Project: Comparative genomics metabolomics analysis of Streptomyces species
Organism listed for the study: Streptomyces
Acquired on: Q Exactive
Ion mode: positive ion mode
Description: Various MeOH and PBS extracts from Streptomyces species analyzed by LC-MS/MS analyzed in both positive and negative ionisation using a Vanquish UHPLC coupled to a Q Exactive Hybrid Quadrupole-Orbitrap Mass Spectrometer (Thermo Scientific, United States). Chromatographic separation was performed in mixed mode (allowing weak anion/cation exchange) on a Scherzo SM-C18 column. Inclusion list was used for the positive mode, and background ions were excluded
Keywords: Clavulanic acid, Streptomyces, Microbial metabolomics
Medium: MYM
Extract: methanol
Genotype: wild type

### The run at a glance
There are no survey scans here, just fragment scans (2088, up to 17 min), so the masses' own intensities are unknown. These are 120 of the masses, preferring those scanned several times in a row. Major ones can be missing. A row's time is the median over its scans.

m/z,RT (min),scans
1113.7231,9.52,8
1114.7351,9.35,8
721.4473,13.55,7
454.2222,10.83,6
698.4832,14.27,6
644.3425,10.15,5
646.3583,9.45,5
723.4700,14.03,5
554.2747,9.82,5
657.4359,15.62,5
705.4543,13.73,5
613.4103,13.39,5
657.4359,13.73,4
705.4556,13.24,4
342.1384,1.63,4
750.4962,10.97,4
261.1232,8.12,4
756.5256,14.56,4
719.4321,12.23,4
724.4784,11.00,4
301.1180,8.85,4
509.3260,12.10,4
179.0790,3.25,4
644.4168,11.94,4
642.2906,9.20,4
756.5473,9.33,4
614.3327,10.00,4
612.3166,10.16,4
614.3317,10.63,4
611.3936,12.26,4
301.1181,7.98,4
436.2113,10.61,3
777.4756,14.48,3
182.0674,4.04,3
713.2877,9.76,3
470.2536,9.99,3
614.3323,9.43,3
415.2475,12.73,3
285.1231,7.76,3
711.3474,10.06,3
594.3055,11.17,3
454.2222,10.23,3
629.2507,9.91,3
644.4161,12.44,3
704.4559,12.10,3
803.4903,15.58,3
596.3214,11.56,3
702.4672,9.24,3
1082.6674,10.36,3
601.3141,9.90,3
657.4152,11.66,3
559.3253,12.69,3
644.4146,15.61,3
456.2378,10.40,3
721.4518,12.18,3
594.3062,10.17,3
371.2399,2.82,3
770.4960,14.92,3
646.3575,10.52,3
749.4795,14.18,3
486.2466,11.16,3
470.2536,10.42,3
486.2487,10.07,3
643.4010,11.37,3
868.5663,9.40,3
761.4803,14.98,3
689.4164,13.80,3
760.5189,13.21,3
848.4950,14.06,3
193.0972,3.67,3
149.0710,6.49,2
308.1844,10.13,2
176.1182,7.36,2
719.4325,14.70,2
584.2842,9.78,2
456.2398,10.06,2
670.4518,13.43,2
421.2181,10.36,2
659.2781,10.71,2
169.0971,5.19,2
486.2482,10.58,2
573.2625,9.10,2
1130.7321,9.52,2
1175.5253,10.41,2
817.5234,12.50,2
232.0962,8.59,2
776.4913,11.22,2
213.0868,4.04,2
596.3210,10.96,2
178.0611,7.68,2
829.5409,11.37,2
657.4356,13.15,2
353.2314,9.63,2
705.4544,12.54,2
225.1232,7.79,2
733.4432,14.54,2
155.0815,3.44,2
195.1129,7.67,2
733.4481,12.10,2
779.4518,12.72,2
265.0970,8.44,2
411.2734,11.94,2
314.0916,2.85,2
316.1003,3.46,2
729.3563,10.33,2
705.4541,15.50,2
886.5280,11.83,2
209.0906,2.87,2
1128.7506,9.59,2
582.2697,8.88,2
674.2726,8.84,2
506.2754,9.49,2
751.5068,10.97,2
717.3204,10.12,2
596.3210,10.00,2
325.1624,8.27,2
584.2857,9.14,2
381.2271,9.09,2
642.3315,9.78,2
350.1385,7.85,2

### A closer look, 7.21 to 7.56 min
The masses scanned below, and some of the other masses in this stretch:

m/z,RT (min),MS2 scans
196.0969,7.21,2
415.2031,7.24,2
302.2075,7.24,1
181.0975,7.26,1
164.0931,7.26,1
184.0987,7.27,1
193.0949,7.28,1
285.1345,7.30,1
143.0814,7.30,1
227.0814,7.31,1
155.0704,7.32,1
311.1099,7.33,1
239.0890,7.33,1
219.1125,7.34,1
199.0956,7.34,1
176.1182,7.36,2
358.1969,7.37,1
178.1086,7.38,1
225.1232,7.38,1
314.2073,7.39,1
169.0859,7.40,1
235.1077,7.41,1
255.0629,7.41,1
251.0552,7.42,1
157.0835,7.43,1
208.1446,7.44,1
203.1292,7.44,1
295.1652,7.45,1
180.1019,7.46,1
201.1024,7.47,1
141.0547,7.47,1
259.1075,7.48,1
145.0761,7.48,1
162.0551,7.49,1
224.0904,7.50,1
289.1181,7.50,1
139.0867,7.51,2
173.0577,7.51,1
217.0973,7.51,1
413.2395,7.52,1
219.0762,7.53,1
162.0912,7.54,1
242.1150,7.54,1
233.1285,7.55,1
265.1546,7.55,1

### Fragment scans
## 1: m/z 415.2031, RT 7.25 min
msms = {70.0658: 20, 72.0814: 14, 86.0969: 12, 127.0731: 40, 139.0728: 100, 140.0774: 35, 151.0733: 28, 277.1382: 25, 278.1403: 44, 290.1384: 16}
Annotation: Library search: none. No confident formula. By mass alone: 86.0969 C5H12N+, 72.0814 C4H10N+.

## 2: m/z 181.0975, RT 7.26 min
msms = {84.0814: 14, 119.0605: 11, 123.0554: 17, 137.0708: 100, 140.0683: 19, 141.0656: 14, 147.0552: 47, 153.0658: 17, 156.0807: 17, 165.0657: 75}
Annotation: Tentative composition C9H13N2O2+. This scan alone may not settle the call.
Annotated peaks: 165.0657 C8H9N2O2+ loss of CH4; 153.0658 C7H9N2O2+ loss of C2H4; 147.0552 C8H7N2O+; 141.0656 C6H9N2O2+ loss of C3H4; 137.0708 C7H9N2O+ loss of C2H4O; 123.0554 C6H7N2O+ loss of C3H6O; 119.0605 C7H7N2+ loss of C2H6O2; 84.0814 C5H10N+ loss of C4H3NO2

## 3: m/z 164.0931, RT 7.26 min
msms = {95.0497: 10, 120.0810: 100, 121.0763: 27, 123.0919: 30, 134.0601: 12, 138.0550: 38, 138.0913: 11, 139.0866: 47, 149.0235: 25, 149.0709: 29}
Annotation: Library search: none. No confident formula. By mass alone: 123.0919 C7H11N2+, 121.0763 C7H9N2+, 120.0810 C8H10N+, 95.0497 C6H7O+. Possible markers: 120.0810 (phenylalanine immonium).

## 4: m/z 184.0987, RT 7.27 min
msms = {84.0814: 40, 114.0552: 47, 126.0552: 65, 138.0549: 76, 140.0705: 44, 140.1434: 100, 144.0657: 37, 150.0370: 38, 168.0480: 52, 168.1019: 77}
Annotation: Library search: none. No confident formula. By mass alone: 144.0657 C6H10NO3+, 140.0705 C7H10NO2+, 138.0549 C7H8NO2+, 126.0552 C6H8NO2+, 114.0552 C5H8NO2+, 84.0814 C5H10N+. Possible markers: 84.0814 (lysine or pipecolate immonium).

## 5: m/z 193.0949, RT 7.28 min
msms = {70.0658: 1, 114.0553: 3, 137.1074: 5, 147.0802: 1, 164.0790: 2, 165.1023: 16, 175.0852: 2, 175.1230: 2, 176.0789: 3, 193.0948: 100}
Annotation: The ion is C8H14N2NaO2+. Another ion of the same compound would help confirm this.

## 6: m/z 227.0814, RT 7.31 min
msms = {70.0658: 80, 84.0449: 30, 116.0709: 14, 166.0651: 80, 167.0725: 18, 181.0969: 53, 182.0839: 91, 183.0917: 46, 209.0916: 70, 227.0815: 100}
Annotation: Ion C13H11N2O2+, likely [M+H]+ of C13H10N2O2; structure open.
Candidates for C13H10N2O2 [M+H]+, with the chance of each: 14% 3,6-dihydroazepino[4,5-b]indole-9-carboxylic acid, O=C(O)c1ccc2[nH]c3c(c2c1)C=CNC=C3; 7% Nc1ccc2[nH]c3ccc(C(=O)O)cc3c2c1 (in silico); 6% 7-amino-9H-carbazole-2-carboxylic acid, Nc1ccc2c(c1)[nH]c1cc(C(=O)O)ccc12; 5% 1-amino-9H-carbazole-3-carboxylic acid, Nc1cc(C(=O)O)cc2c1[nH]c1ccccc12; 68% not listed
Annotated peaks: 227.0815 C13H11N2O2+ (precursor); 183.0917 C12H11N2+ loss of CO2; 182.0839 C12H10N2+•; 167.0725 C12H9N+•; 166.0651 C12H8N+ loss of CH3NO2; 84.0449 C4H6NO+ loss of C9H5NO

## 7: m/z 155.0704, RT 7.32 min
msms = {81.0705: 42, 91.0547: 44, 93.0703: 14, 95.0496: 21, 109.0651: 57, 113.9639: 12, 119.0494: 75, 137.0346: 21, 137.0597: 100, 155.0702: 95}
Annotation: Ion C8H11O3+, likely [M+H]+ of C8H10O3; structure open.
Annotated peaks: 155.0702 C8H11O3+ (precursor); 137.0597 C8H9O2+ loss of H2O; 119.0494 C8H7O+ loss of 2 H2O; 109.0651 C7H9O+ loss of CH2O2; 95.0496 C6H7O+ loss of C2H4O2; 93.0703 C7H9+ loss of CH2O3; 91.0547 C7H7+ loss of CH2O2 + H2O; 81.0705 C6H9+ loss of C2H2O3

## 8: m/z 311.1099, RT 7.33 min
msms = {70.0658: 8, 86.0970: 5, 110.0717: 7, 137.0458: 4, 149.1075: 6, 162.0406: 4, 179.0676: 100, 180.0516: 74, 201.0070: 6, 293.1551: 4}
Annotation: Ion C11H15N6O5+, likely [M+H]+ of C11H14N6O5; structure open.
Annotated peaks: 180.0516 C6H6N5O2+ loss of C5H9NO3; 179.0676 C6H7N6O+ loss of C5H8O4; 149.1075 C9H13N2+ loss of C2H2N4O5; 110.0717 C5H8N3+; 86.0970 C5H12N+; 70.0658 C4H8N+

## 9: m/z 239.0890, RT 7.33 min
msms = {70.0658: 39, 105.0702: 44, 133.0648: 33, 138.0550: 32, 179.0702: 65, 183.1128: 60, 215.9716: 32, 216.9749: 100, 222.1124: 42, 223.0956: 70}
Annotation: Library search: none. No confident formula. By mass alone: 70.0658 C4H8N+. Possible markers: 70.0658 (proline immonium).

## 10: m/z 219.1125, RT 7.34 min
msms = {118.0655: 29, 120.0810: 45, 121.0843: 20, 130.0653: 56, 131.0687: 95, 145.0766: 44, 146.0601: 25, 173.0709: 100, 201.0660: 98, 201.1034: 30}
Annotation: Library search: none. No confident formula. Precursor loses H2O to 201.1034, C2H6O to 173.0709. By mass alone: 145.0766 C9H9N2+, 130.0653 C9H8N+, 120.0810 C8H10N+, 118.0655 C8H8N+. Possible markers: 130.0653 (indole methylene), 120.0810 (phenylalanine immonium).

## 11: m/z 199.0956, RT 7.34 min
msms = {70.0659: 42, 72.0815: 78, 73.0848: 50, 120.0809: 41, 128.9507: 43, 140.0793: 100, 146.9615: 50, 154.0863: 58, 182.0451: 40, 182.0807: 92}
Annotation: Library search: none. No confident formula. By mass alone: 154.0863 C8H12NO2+, 120.0809 C8H10N+. Possible markers: 120.0809 (phenylalanine immonium).

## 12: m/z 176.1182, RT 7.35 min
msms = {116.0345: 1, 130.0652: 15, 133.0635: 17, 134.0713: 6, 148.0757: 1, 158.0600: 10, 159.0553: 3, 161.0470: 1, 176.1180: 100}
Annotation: Ion C10H14N3+, likely [M+H]+ of C10H13N3; structure open.
Annotated peaks: 176.1180 C10H14N3+ (precursor); 134.0713 C7H8N3+ loss of C3H6; 133.0635 C7H7N3+•; 130.0652 C9H8N+ loss of CH6N2

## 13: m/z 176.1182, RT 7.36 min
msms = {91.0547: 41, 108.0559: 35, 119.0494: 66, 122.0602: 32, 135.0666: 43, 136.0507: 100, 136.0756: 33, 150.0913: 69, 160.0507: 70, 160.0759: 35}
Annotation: The ion is C10H14N3+. This scan alone may not settle the call. Much of the strong signal is not assigned to this ion.

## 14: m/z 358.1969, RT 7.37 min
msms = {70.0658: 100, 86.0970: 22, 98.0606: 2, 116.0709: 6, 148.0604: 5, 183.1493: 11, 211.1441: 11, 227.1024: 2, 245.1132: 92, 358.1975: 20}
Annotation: Tentatively Ile-Pro-Glu, CCC(C)C(N)C(=O)N1CCCC1C(=O)NC(CCC(=O)O)C(=O)O or a related isomer (C16H27N3O6, [M+H]+).
Candidates for C16H27N3O6 [M+H]+, with the chance of each: 13% Ile-Pro-Glu, CCC(C)C(N)C(=O)N1CCCC1C(=O)NC(CCC(=O)O)C(=O)O; 10% Leu-Pro-Glu, CC(C)CC(N)C(=O)N1CCCC1C(=O)NC(CCC(=O)O)C(=O)O; 77% not listed
Annotated peaks: 358.1975 C16H28N3O6+ (precursor); 245.1132 C10H17N2O5+ loss of C6H11NO; 211.1441 C11H19N2O2+ loss of C5H9NO4; 183.1493 C10H19N2O+ loss of C6H9NO5; 148.0604 C5H10NO4+; 116.0709 C5H10NO2+; 86.0970 C5H12N+; 70.0658 C4H8N+

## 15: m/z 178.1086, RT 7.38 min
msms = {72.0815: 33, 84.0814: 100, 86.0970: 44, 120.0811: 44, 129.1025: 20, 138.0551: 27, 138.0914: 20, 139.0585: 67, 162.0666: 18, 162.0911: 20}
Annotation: Tentative composition C8H12N5+. This spectrum alone may not be enough to confirm it.

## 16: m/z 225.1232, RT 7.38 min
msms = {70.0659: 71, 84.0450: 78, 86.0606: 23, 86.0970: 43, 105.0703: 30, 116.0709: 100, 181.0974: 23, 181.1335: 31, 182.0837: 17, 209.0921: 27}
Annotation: The ion is C11H17N2O3+. Likely class: Carboxylic acids and derivatives.
Annotated peaks: 209.0921 C10H13N2O3+ loss of CH4; 181.1335 C10H17N2O+ loss of CO2; 181.0974 C9H13N2O2+ loss of C2H4O; 116.0709 C5H10NO2+ loss of C6H7NO; 105.0703 C8H9+ loss of C3H8N2O3; 86.0970 C5H12N+ loss of C6H5NO3; 86.0606 C4H8NO+ loss of C7H9NO2; 84.0450 C4H6NO+ loss of C7H11NO2; 70.0659 C4H8N+ loss of C7H9NO3

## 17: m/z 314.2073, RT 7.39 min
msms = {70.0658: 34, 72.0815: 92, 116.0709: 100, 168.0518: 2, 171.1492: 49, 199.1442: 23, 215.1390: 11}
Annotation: Tentatively Val-Val-Pro, CC(C)C(N)C(=O)NC(C(=O)N1CCCC1C(=O)O)C(C)C or a related isomer (C15H27N3O4, [M+H]+). Likely class: Carboxylic acids and derivatives.
Annotated peaks: 215.1390 C10H19N2O3+ loss of C5H9NO; 199.1442 C10H19N2O2+ loss of C5H9NO2; 171.1492 C9H19N2O+ loss of C6H9NO3; 116.0709 C5H10NO2+ loss of C10H18N2O2; 72.0815 C4H10N+; 70.0658 C4H8N+

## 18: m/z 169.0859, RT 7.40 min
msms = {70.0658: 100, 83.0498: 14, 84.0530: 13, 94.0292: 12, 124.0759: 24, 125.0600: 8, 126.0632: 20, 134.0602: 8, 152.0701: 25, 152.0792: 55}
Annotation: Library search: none. No confident formula. By mass alone: 125.0600 C7H9O2+, 124.0759 C7H10NO+, 94.0292 C5H4NO+, 83.0498 C5H7O+.

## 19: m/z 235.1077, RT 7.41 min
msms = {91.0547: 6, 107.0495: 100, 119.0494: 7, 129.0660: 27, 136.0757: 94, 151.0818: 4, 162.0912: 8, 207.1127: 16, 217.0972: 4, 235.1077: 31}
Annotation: Tentatively cyclo(L-Tyr-Ala), CC1NC(=O)C(Cc2ccc(O)cc2)NC1=O or a related isomer (C12H14N2O3, [M+H]+). Likely class: Carboxylic acids and derivatives.
Annotated peaks: 235.1077 C12H15N2O3+ (precursor); 217.0972 C12H13N2O2+ loss of H2O; 207.1127 C11H15N2O2+ loss of CO; 162.0912 C10H12NO+ loss of C2H3NO2; 136.0757 C8H10NO+ loss of C4H5NO2; 129.0660 C5H9N2O2+ loss of C7H6O; 119.0494 C8H7O+ loss of C4H8N2O2; 107.0495 C7H7O+ loss of C5H8N2O2; 91.0547 C7H7+ loss of C5H8N2O3

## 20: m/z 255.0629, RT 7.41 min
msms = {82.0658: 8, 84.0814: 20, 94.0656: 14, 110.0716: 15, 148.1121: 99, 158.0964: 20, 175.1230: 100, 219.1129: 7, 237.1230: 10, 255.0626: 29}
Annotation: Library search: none. No confident formula. By mass alone: 110.0716 C5H8N3+, 94.0656 C6H8N+, 84.0814 C5H10N+, 82.0658 C5H8N+. Possible markers: 84.0814 (lysine or pipecolate immonium).

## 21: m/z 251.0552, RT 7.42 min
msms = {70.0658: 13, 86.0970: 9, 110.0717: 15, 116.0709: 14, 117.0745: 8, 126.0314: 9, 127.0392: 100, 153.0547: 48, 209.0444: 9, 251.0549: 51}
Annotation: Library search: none. No confident formula. By mass alone: 153.0547 C8H9O3+, 127.0392 C6H7O3+, 116.0709 C5H10NO2+, 110.0717 C5H8N3+, 70.0658 C4H8N+.

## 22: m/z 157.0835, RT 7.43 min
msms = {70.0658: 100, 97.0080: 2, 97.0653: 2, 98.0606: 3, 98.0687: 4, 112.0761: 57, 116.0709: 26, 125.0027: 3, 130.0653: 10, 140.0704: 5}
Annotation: Tentative composition C4H9N6O+. Another ion of the same compound would help confirm this.

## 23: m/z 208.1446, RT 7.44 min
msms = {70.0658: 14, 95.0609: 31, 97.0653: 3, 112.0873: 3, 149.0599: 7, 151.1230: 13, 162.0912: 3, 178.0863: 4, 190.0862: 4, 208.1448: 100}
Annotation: Ion C11H18N3O+, likely [M+H]+ of C11H17N3O; structure open.
Annotated peaks: 208.1448 C11H18N3O+ (precursor); 162.0912 C10H12NO+ loss of CH6N2; 151.1230 C9H15N2+ loss of C2H3NO; 112.0873 C5H10N3+ loss of C6H8O; 95.0609 C5H7N2+ loss of C6H11NO; 70.0658 C4H8N+ loss of C7H10N2O

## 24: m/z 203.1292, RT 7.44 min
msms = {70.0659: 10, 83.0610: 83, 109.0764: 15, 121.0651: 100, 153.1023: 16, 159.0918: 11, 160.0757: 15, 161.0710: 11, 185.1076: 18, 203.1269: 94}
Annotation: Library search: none. No confident formula. By mass alone: 159.0918 C10H11N2+, 109.0764 C6H9N2+, 83.0610 C4H7N2+.

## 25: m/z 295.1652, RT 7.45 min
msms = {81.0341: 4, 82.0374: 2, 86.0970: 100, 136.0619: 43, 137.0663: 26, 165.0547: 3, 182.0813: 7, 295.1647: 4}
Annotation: Likely H-Leu-Tyr-OH, CC(C)CC(N)C(=O)NC(Cc1ccc(O)cc1)C(=O)O or a close isomer (C15H22N2O4, [M+H]+). Likely class: Carboxylic acids and derivatives.
Candidates for C15H22N2O4 [M+H]+, with the chance of each: 24% H-Leu-Tyr-OH, CC(C)CC(N)C(=O)NC(Cc1ccc(O)cc1)C(=O)O; 13% Ile-Tyr, CCC(C)C(N)C(=O)NC(Cc1ccc(O)cc1)C(=O)O; 63% not listed
Annotated peaks: 295.1647 C15H23N2O4+ (precursor); 182.0813 C9H12NO3+ loss of C6H11NO; 86.0970 C5H12N+

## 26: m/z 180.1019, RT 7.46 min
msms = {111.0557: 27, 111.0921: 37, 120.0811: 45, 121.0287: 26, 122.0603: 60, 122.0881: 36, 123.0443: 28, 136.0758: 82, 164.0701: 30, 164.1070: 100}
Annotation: Ion C10H14NO2+, likely [M+H]+ of C10H13NO2; structure open.
Annotated peaks: 164.0701 C9H10NO2+ loss of CH4; 136.0758 C8H10NO+ loss of C2H4O; 123.0443 C7H7O2+ loss of C3H7N; 122.0603 C7H8NO+ loss of C3H6O; 121.0287 C7H5O2+ loss of C3H9N; 120.0811 C8H10N+ loss of C2H4O2

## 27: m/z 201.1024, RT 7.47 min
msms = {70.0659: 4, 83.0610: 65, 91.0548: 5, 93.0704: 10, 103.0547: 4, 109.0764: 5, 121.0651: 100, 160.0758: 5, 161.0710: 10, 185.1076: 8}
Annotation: Tentative composition C12H13N2O+. Another ion of the same compound would help confirm this.
Annotated peaks: 161.0710 C9H9N2O+ loss of C3H4; 160.0758 C10H10NO+ loss of C2H3N; 121.0651 C8H9O+ loss of C4H4N2; 109.0764 C6H9N2+ loss of C6H4O; 103.0547 C8H7+ loss of C4H6N2O; 93.0704 C7H9+ loss of C5H4N2O; 91.0548 C7H7+ loss of C5H6N2O; 83.0610 C4H7N2+ loss of C8H6O; 70.0659 C4H8N+ loss of C8H5NO

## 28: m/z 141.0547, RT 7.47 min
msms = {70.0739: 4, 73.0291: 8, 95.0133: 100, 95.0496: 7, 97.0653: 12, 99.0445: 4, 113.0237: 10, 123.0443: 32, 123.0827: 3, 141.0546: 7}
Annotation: Ion C7H9O3+, likely [M+H]+ of C7H8O3; structure open.
Annotated peaks: 141.0546 C7H9O3+ (precursor); 123.0443 C7H7O2+ loss of H2O; 113.0237 C5H5O3+ loss of C2H4; 97.0653 C6H9O+ loss of CO2; 95.0496 C6H7O+ loss of CH2O2; 95.0133 C5H3O2+ loss of C2H6O; 73.0291 C3H5O2+ loss of C4H4O

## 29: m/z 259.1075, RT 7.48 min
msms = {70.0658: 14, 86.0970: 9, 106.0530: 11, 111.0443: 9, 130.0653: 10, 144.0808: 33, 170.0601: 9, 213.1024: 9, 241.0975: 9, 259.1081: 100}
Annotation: Ion C14H15N2O3+, likely [M+H]+ of C14H14N2O3; structure open.
Annotated peaks: 259.1081 C14H15N2O3+ (precursor); 241.0975 C14H13N2O2+ loss of H2O; 213.1024 C13H13N2O+ loss of CH2O2; 170.0601 C11H8NO+ loss of C3H7NO2; 144.0808 C10H10N+ loss of C4H5NO3; 130.0653 C9H8N+ loss of C5H7NO3; 111.0443 C6H7O2+ loss of C8H8N2O; 106.0530 C6H6N2+•; 70.0658 C4H8N+ loss of C10H7NO3

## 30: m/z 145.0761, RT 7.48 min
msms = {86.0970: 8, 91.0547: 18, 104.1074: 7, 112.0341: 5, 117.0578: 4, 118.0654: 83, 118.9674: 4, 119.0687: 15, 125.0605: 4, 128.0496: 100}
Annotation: Ion C9H9N2+, likely [M+H]+ of C9H8N2; structure open.
Annotated peaks: 128.0496 C9H6N+ loss of NH3; 118.0654 C8H8N+ loss of HCN; 91.0547 C7H7+ loss of C2H2N2

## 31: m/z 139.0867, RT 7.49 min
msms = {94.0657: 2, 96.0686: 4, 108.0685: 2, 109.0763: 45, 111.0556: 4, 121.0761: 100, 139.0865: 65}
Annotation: The ion is C7H11N2O+.
Annotated peaks: 139.0865 C7H11N2O+ (precursor); 121.0761 C7H9N2+ loss of H2O; 111.0556 C5H7N2O+ loss of C2H4; 109.0763 C6H9N2+ loss of CH2O

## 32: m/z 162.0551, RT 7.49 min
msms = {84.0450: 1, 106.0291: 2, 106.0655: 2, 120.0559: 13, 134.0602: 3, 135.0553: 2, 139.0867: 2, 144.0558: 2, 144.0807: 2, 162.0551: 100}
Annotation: Tentative composition C9H8NO2+.

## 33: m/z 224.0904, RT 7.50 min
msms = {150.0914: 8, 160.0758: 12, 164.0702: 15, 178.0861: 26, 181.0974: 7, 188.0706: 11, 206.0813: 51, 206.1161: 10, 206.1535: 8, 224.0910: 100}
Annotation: Tentative composition C11H14NO4+.
Annotated peaks: 224.0910 C11H14NO4+ (precursor); 206.0813 C11H12NO3+ loss of H2O; 188.0706 C11H10NO2+ loss of 2 H2O; 178.0861 C10H12NO2+ loss of CH2O2; 164.0702 C9H10NO2+ loss of C2H4O2; 160.0758 C10H10NO+ loss of CH2O2 + H2O; 150.0914 C9H12NO+ loss of C2H2O3

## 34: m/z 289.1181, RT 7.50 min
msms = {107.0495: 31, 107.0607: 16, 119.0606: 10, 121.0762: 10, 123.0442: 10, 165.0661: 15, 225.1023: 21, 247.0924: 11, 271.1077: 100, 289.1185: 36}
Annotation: Ion C15H17N2O4+, likely [M+H]+ of C15H16N2O4; structure open. Likely class: Carboxylic acids and derivatives.
Annotated peaks: 289.1185 C15H17N2O4+ (precursor); 271.1077 C15H15N2O3+ loss of H2O; 225.1023 C14H13N2O+ loss of CH2O2 + H2O; 165.0661 C8H9N2O2+ loss of C7H8O2; 123.0442 C7H7O2+ loss of C8H10N2O2; 121.0762 C7H9N2+ loss of C8H8O4; 119.0606 C7H7N2+ loss of C8H10O4; 107.0607 C6H7N2+ loss of C9H10O4; 107.0495 C7H7O+ loss of C8H10N2O3

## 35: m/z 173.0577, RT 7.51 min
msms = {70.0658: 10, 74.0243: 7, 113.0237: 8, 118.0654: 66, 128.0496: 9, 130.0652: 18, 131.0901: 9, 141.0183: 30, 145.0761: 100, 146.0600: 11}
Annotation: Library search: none. No confident formula. By mass alone: 128.0496 C9H6N+, 113.0237 C5H5O3+, 74.0243 C2H4NO2+, 70.0658 C4H8N+.

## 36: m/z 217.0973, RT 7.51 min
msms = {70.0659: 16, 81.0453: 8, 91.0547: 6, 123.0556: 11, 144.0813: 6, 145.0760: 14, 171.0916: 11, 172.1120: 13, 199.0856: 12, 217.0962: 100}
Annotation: Tentative composition C12H13N2O2+.
Annotated peaks: 217.0962 C12H13N2O2+ (precursor); 171.0916 C11H11N2+ loss of CH2O2; 145.0760 C9H9N2+ loss of C3H4O2; 144.0813 C10H10N+ loss of C2H3NO2; 123.0556 C6H7N2O+ loss of C6H6O; 91.0547 C7H7+ loss of C5H6N2O2; 81.0453 C4H5N2+ loss of C8H8O2; 70.0659 C4H8N+ loss of C8H5NO2

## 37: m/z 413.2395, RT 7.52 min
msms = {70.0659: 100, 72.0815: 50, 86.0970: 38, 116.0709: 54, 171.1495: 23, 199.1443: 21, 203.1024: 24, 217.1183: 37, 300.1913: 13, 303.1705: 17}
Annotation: Ion C19H33N4O6+, likely [M+H]+ of C19H32N4O6; structure open.
Annotated peaks: 303.1705 C17H23N2O3+; 217.1183 C9H17N2O4+ loss of C10H16N2O2; 203.1024 C8H15N2O4+; 199.1443 C10H19N2O2+; 171.1495 C9H19N2O+; 116.0709 C5H10NO2+; 86.0970 C5H12N+; 72.0815 C4H10N+; 70.0659 C4H8N+

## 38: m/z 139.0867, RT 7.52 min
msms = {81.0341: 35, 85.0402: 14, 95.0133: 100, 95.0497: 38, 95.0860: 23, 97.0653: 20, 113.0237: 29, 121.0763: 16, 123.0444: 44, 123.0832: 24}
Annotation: Tentative composition C7H11N2O+. Much of the strong signal is not assigned to this ion.

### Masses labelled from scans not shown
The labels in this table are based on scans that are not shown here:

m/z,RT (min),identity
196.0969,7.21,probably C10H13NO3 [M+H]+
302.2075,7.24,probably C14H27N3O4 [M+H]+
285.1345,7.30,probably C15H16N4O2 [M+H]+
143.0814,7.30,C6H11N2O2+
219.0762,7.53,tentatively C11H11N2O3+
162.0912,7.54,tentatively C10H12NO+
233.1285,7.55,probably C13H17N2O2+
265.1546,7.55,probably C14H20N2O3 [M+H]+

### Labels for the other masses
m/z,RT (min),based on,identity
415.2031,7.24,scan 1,unknown
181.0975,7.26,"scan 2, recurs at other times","tentatively C9H13N2O2+ (perhaps background, or a peak's tail)"
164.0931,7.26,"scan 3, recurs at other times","unknown (perhaps background, or a peak's tail)"
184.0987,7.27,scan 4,unknown
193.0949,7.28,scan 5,probably C8H14N2NaO2+
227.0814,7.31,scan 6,probably C13H10N2O2 [M+H]+
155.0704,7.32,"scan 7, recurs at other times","probably C8H10O3 [M+H]+ (perhaps background, or a peak's tail)"
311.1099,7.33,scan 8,probably C11H14N6O5 [M+H]+
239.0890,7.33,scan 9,unknown
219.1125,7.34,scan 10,unknown
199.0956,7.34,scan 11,unknown
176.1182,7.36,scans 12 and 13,probably C10H13N3 [M+H]+
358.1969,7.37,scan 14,"tentatively Ile-Pro-Glu or an isomer, C16H27N3O6 [M+H]+"
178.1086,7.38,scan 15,tentatively C8H12N5+
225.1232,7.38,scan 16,C11H17N2O3+
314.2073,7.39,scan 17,"tentatively Val-Val-Pro or an isomer, C15H27N3O4 [M+H]+"
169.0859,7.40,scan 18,unknown
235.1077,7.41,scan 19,"tentatively cyclo(L-Tyr-Ala) or an isomer, C12H14N2O3 [M+H]+"
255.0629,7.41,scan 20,unknown
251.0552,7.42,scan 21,unknown
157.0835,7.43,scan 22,tentatively C4H9N6O+
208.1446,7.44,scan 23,probably C11H17N3O [M+H]+
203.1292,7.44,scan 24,unknown
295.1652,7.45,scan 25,"likely H-Leu-Tyr-OH or an isomer, C15H22N2O4 [M+H]+"
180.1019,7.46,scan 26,probably C10H13NO2 [M+H]+
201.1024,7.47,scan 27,tentatively C12H13N2O+
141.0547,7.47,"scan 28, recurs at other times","probably C7H8O3 [M+H]+ (perhaps background, or a peak's tail)"
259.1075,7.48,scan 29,probably C14H14N2O3 [M+H]+
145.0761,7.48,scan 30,probably C9H8N2 [M+H]+
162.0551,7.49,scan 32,tentatively C9H8NO2+
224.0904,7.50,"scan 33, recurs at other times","tentatively C11H14NO4+ (perhaps background, or a peak's tail)"
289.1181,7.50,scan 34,probably C15H16N2O4 [M+H]+
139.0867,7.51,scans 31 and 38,C7H11N2O+
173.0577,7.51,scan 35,unknown
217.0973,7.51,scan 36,tentatively C12H13N2O2+
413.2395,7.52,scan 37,probably C19H32N4O6 [M+H]+
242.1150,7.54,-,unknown